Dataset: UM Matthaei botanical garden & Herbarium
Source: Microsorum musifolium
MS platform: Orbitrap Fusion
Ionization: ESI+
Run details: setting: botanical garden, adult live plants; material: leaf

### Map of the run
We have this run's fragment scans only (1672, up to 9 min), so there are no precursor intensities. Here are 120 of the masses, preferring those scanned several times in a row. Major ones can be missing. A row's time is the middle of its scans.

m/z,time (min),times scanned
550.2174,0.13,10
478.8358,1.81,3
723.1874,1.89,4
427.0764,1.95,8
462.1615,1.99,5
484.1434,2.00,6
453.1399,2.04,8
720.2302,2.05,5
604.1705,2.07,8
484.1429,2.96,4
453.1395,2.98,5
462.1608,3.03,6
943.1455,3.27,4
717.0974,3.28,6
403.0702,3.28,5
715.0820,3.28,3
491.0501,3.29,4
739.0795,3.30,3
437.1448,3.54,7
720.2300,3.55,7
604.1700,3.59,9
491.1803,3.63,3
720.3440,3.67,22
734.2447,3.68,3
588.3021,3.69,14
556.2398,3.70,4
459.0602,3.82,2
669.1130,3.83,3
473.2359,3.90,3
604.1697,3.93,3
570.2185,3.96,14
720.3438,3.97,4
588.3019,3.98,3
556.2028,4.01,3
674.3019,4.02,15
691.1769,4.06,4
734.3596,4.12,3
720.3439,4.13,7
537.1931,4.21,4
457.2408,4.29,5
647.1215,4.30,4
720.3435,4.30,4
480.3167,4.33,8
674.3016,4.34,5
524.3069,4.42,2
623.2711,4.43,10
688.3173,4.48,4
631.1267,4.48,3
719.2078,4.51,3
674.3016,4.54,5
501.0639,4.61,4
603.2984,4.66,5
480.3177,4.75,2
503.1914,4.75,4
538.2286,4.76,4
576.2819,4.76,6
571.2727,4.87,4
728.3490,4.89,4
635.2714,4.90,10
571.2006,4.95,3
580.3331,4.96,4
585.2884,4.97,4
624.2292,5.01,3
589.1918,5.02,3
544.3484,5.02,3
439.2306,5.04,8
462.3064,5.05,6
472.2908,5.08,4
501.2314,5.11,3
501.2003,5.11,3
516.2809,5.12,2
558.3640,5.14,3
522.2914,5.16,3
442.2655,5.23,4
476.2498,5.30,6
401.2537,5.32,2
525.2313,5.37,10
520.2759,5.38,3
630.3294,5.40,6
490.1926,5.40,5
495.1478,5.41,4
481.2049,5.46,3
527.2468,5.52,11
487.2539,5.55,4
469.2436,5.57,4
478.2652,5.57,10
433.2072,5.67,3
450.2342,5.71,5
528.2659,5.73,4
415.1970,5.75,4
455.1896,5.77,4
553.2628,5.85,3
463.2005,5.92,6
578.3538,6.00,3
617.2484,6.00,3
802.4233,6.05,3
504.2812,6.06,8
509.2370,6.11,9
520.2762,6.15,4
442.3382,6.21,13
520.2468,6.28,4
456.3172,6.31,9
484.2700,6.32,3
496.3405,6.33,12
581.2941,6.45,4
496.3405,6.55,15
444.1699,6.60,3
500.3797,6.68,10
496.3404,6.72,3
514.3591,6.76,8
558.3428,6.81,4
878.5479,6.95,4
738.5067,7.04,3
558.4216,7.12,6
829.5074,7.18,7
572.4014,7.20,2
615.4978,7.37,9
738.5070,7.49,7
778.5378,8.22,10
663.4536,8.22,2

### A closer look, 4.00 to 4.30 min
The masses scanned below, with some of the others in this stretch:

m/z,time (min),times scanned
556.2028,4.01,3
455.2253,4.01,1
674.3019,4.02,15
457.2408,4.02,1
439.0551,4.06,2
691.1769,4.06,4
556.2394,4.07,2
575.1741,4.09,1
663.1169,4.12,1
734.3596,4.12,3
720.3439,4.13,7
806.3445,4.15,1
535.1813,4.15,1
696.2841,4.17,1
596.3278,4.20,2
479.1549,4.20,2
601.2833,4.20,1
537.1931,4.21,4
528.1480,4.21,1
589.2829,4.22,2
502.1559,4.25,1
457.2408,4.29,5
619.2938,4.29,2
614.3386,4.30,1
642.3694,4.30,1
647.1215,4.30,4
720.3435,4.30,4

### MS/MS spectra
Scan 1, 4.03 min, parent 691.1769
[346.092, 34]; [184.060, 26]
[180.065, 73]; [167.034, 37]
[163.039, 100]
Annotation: Best ion formula, uncertain: C30H34NaO17+. The selected precursor is its M+2 isotope peak.

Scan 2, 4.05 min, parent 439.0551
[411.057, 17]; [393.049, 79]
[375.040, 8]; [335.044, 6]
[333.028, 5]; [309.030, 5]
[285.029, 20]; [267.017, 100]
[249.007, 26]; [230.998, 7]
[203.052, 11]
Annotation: Tentative formulas, best first: C21H17ClNaO7+ 0.17. Neutral losses: CH2O2 to 393.049.

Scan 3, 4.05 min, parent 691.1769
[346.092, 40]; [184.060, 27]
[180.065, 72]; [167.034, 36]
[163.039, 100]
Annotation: Best ion formula, uncertain: C30H34NaO17+. The selected precursor is its M+2 isotope peak.

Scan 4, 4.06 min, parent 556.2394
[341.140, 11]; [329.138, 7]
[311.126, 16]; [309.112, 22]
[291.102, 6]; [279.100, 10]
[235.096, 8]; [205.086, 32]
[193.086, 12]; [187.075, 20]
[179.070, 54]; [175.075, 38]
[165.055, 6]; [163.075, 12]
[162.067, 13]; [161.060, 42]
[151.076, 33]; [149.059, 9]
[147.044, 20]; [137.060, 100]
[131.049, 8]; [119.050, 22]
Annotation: Tentatively COc1cc(C(OC2OC(CO)C(O)C(O)C2O)C(CO)Oc2ccc(C=CCO)cc2OC)ccc1O or a related isomer (C26H34O12, [M+NH4]+).
Assigned peaks:
  119.050 = C8H7O+
  131.049 = C9H7O+
  137.060 = C8H9O2+
  147.044 = C9H7O2+
  149.059 = C9H9O2+
  151.076 = C9H11O2+
  161.060 = C10H9O2+
  162.067 = C10H10O2+•
  163.075 = C10H11O2+
  165.055 = C9H9O3+
  175.075 = C11H11O2+
  179.070 = C10H11O3+
  187.075 = C12H11O2+
  193.086 = C11H13O3+
  205.086 = C12H13O3+
  235.096 = C13H15O4+
  291.102 = C19H15O3+
  329.138 = C19H21O5+

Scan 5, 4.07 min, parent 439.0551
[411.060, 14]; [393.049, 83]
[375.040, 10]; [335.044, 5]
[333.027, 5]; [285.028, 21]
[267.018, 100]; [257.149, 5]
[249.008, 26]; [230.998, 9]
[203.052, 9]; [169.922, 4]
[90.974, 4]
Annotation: Tentative formulas, best first: C16H15N4O9S+ 0.17. Neutral losses: CO to 411.060, CH2O2 to 393.049.

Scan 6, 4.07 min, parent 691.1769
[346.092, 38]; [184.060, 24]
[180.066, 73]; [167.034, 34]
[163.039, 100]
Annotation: Tentative formulas, best first: C34H31N2O14+ 0.26.

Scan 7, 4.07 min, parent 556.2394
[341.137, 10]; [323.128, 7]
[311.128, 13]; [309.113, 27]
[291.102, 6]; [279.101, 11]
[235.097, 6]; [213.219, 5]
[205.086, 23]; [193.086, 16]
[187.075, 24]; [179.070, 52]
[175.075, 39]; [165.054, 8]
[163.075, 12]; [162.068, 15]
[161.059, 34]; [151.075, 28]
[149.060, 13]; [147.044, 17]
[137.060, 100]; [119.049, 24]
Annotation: Tentatively COc1cc(C(OC2OC(CO)C(O)C(O)C2O)C(CO)Oc2ccc(C=CCO)cc2OC)ccc1O or a related isomer (C26H34O12, [M+NH4]+).
Assigned peaks:
  119.049 = C8H7O+
  137.060 = C8H9O2+
  147.044 = C9H7O2+
  149.060 = C9H9O2+
  151.075 = C9H11O2+
  161.059 = C10H9O2+
  162.068 = C10H10O2+•
  163.075 = C10H11O2+
  165.054 = C9H9O3+
  175.075 = C11H11O2+
  179.070 = C10H11O3+
  187.075 = C12H11O2+
  193.086 = C11H13O3+
  205.086 = C12H13O3+
  235.097 = C13H15O4+
  279.101 = C18H15O3+
  291.102 = C19H15O3+

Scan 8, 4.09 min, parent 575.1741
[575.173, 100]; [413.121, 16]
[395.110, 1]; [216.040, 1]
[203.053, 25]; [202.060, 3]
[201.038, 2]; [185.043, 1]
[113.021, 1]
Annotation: C26H32NaO13+; most likely C26H32O13 as [M+Na]+. No structure assigned. Class: Organooxygen compounds.
Structure candidates for C26H32O13 [M+Na]+, most likely first:
  16% COc1cc(C(OC2OC(CO)C(O)C(O)C2O)C(CO)Oc2ccc(C=CC(=O)O)cc2OC)ccc1O (in silico)
  84% none of these
Assigned peaks:
  113.021 = C3H6NaO3+
  185.043 = C6H10NaO5+
  201.038 = C6H10NaO6+
  202.060 = C10H11NaO3+•
  203.053 = C6H12NaO6+
  395.110 = C20H20NaO7+
  413.121 = C20H22NaO8+
  575.173 = C26H32NaO13+ (precursor)

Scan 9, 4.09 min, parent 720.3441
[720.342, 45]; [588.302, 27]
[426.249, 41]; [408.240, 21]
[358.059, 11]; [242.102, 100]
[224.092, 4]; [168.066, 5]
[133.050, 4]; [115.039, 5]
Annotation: Tentative formulas, best first: C33H54NO16+ 0.70. Under C33H54NO16+: fragment formulas: 588.302 C28H46NO12+, 426.249 C22H36NO7+, 408.240 C22H34NO6+, 242.102 C11H16NO5+, 224.092 C11H14NO4+, 168.066 C8H10NO3+, 133.050 C5H9O4+, 115.039 C5H7O3+. Neutral losses: C5H8O4 to 588.302.

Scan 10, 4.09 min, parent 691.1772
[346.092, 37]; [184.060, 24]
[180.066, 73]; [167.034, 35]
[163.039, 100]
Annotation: Tentative formulas, best first: C34H31N2O14+ 0.23.

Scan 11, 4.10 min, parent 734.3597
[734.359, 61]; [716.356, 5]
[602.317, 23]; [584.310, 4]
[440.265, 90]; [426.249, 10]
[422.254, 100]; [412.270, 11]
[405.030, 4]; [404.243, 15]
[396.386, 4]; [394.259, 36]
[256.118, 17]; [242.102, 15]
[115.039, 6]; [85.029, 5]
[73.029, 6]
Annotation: Best ion formula, uncertain: C34H56NO16+.
Assigned peaks:
  73.029 = C3H5O2+
  85.029 = C4H5O2+
  115.039 = C5H7O3+
  242.102 = C11H16NO5+
  256.118 = C12H18NO5+
  394.259 = C22H36NO5+
  404.243 = C23H34NO5+
  405.030 = C14H13O14+
  412.270 = C22H38NO6+
  422.254 = C23H36NO6+
  426.249 = C22H36NO7+
  440.265 = C23H38NO7+
  602.317 = C29H48NO12+
  734.359 = C34H56NO16+ (precursor)

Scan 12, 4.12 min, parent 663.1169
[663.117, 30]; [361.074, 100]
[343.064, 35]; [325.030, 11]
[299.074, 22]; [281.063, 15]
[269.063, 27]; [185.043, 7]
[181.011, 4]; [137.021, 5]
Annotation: C27H28NaO18+; most likely C27H28O18 as [M+Na]+. No structure assigned.
Structure candidates for C27H28O18 [M+Na]+, most likely first:
  12% O=C(O)C1OC(Oc2c(-c3ccc(O)c(O)c3)oc3cc(O)cc(O)c3c2=O)C(OC2OC(CO)C(O)C(O)C2O)C(O)C1O
  8% Nelumboside, O=C(O)C1OC(Oc2c(-c3ccc(O)c(O)c3)oc3cc(O)cc(O)c3c2=O)C(O)C(O)C1OC1OC(CO)C(O)C(O)C1O
  80% none of these
Assigned peaks:
  137.021 = C5H6NaO3+
  181.011 = C6H6NaO5+
  185.043 = C6H10NaO5+
  269.063 = C10H14NaO7+
  281.063 = C11H14NaO7+
  299.074 = C11H16NaO8+
  343.064 = C12H16NaO10+
  361.074 = C12H18NaO11+
  663.117 = C27H28NaO18+ (precursor)

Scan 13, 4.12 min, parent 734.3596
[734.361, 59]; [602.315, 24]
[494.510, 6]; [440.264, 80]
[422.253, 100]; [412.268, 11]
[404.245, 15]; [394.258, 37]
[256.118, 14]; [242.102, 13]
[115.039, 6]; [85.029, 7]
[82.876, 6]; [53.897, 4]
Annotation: Best ion formula, uncertain: C34H56NO16+.
Assigned peaks:
  85.029 = C4H5O2+
  115.039 = C5H7O3+
  242.102 = C11H16NO5+
  256.118 = C12H18NO5+
  394.258 = C22H36NO5+
  404.245 = C23H34NO5+
  412.268 = C22H38NO6+
  422.253 = C23H36NO6+
  440.264 = C23H38NO7+
  734.361 = C34H56NO16+ (precursor)

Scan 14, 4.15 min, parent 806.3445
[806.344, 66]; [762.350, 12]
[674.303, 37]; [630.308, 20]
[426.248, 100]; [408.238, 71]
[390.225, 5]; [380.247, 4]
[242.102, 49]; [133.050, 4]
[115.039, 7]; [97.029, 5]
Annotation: Neutral losses: C5H8O4 to 674.303. Fragments with one fitting formula: 115.039 C5H7O3+, 97.029 C5H5O2+.

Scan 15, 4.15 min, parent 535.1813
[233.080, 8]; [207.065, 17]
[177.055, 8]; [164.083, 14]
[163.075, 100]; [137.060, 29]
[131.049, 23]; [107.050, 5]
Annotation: Composition C26H31O12+; not identified further.
Assigned peaks:
  107.050 = C7H7O+
  131.049 = C9H7O+
  137.060 = C8H9O2+
  163.075 = C10H11O2+
  164.083 = C10H12O2+•
  177.055 = C10H9O3+
  207.065 = C11H11O4+
  233.080 = C13H13O4+

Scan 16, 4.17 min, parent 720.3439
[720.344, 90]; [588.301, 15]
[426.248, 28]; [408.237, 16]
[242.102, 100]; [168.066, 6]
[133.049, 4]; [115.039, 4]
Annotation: Tentative formulas, best first: C33H54NO16+ 0.84. Under C33H54NO16+: fragment formulas: 588.301 C28H46NO12+, 426.248 C22H36NO7+, 408.237 C22H34NO6+, 242.102 C11H16NO5+, 168.066 C8H10NO3+, 133.049 C5H9O4+, 115.039 C5H7O3+. Neutral losses: C5H8O4 to 588.301.

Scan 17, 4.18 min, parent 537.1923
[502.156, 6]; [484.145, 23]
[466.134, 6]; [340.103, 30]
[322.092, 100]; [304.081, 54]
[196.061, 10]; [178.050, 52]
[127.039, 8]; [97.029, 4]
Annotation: C21H33N2O14+; most likely C21H29NO14 as [M+NH4]+. No structure assigned.

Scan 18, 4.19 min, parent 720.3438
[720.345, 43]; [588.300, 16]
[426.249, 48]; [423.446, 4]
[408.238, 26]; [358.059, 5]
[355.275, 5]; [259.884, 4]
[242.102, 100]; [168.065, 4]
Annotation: Neutral losses: C5H8O4 to 588.300.

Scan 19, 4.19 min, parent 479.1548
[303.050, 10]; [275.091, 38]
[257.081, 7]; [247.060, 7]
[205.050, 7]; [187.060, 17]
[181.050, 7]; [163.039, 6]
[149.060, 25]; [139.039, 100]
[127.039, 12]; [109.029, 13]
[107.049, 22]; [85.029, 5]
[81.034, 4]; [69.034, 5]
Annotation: Composition C23H27O11+; not identified further.
Assigned peaks:
  69.034 = C4H5O+
  81.034 = C5H5O+
  85.029 = C4H5O2+
  107.049 = C7H7O+
  109.029 = C6H5O2+
  127.039 = C6H7O3+
  139.039 = C7H7O3+
  149.060 = C9H9O2+
  163.039 = C9H7O3+
  181.050 = C9H9O4+
  187.060 = C8H11O5+
  205.050 = C11H9O4+
  247.060 = C13H11O5+
  257.081 = C15H13O4+
  275.091 = C15H15O5+
  303.050 = C15H11O7+

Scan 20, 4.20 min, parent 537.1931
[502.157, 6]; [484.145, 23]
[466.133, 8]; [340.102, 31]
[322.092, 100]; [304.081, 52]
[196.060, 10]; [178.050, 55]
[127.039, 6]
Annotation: C21H33N2O14+; most likely C21H29NO14 as [M+NH4]+. No structure assigned.

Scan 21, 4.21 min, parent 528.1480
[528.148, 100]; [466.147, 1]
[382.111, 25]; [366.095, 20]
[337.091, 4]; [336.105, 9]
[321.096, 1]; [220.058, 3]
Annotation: Tentative formulas, best first: C19H31NO14P+ 0.63. Under C19H31NO14P+: peaks explained: 466.147 C18H29NO11P+, 382.111 C10H25NO12P+, 366.095 C13H21NO9P+, 336.105 C9H23NO10P+, 220.058 C4H15NO7P+. Neutral losses: C6H10O5 to 366.095.

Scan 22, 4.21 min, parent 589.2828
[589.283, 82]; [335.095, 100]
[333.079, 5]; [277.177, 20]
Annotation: C26H46NaO13+; most likely C26H46O13 as [M+Na]+. No structure assigned.
Assigned peaks:
  277.177 = C15H26NaO3+
  333.079 = C11H18NaO10+
  335.095 = C11H20NaO10+
  589.283 = C26H46NaO13+ (precursor)

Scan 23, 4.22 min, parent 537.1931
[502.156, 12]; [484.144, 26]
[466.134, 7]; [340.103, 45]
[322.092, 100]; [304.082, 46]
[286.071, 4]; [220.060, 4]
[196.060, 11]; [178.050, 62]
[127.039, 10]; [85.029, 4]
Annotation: C21H33N2O14+; most likely C21H29NO14 as [M+NH4]+. No structure assigned.
Assigned peaks:
  85.029 = C4H5O2+
  127.039 = C6H7O3+
  178.050 = C9H8NO3+
  196.060 = C9H10NO4+
  220.060 = C11H10NO4+
  286.071 = C15H12NO5+
  340.103 = C15H18NO8+
  466.134 = C21H24NO11+
  484.144 = C21H26NO12+ loss of 2 H2O + NH3
  502.156 = C21H28NO13+ loss of H2O + NH3

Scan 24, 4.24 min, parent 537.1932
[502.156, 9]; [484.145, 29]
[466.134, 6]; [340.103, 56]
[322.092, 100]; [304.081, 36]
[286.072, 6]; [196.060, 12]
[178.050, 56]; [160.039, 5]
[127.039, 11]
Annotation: C21H33N2O14+; most likely C21H29NO14 as [M+NH4]+. No structure assigned.
Assigned peaks:
  127.039 = C6H7O3+
  160.039 = C9H6NO2+
  178.050 = C9H8NO3+
  196.060 = C9H10NO4+
  286.072 = C15H12NO5+
  340.103 = C15H18NO8+
  466.134 = C21H24NO11+
  484.145 = C21H26NO12+ loss of 2 H2O + NH3
  502.156 = C21H28NO13+ loss of H2O + NH3

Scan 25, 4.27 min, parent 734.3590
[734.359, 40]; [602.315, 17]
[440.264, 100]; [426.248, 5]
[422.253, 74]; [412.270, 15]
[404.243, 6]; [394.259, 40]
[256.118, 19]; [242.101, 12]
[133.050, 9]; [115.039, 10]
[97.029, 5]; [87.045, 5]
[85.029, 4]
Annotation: Best ion formula, uncertain: C34H56NO16+.
Assigned peaks:
  85.029 = C4H5O2+
  87.045 = C4H7O2+
  97.029 = C5H5O2+
  115.039 = C5H7O3+
  133.050 = C5H9O4+
  256.118 = C12H18NO5+
  394.259 = C22H36NO5+
  404.243 = C23H34NO5+
  412.270 = C22H38NO6+
  422.253 = C23H36NO6+
  426.248 = C22H36NO7+
  440.264 = C23H38NO7+
  734.359 = C34H56NO16+ (precursor)

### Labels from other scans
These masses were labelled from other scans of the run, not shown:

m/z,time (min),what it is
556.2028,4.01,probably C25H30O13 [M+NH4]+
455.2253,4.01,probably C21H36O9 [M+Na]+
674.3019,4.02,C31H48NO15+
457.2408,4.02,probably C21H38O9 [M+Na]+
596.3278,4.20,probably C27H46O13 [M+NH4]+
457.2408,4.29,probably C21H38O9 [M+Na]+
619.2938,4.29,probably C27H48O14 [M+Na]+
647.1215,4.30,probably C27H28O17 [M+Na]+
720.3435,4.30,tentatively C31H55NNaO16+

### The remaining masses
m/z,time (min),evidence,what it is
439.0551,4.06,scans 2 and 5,no label
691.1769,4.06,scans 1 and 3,perhaps an isotope peak of C30H34NaO17+
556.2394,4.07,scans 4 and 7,"tentatively COc1cc(C(OC2OC(CO)C(O)C(O)C2O)C(CO)Oc2ccc(C=CCO)cc2OC)ccc1O or an isomer, C26H34O12 [M+NH4]+"
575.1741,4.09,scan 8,probably C26H32O13 [M+Na]+
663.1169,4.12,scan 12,probably C27H28O18 [M+Na]+
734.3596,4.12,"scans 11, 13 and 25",tentatively C34H56NO16+
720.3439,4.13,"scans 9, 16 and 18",no label
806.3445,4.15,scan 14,no label
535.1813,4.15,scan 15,C26H31O12+
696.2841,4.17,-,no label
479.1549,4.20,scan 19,C23H27O11+
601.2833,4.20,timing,probably [M+Na]+ of the molecule that gives 596.3278 (C27H46O13)
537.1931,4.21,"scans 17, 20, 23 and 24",probably C21H29NO14 [M+NH4]+
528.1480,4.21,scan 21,no label
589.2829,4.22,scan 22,probably C26H46O13 [M+Na]+
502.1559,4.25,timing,probably [M+H-H2O]+ of the molecule that gives 537.1931 (C21H29NO14)
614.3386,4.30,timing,probably [M+NH4]+ of the molecule that gives 619.2938 (C27H48O14)
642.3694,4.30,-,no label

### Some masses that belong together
- At 4.20 min, 2 masses probably come from one molecule, C27H46O13: 596.3278 [M+NH4]+ and 601.2833 [M+Na]+.
- At 4.21 min, 2 masses probably come from one molecule, C21H29NO14: 537.1931 [M+NH4]+ and 502.1559 [M+H-H2O]+.
- At 4.29 min, 2 masses probably come from one molecule, C27H48O14: 619.2938 [M+Na]+ and 614.3386 [M+NH4]+.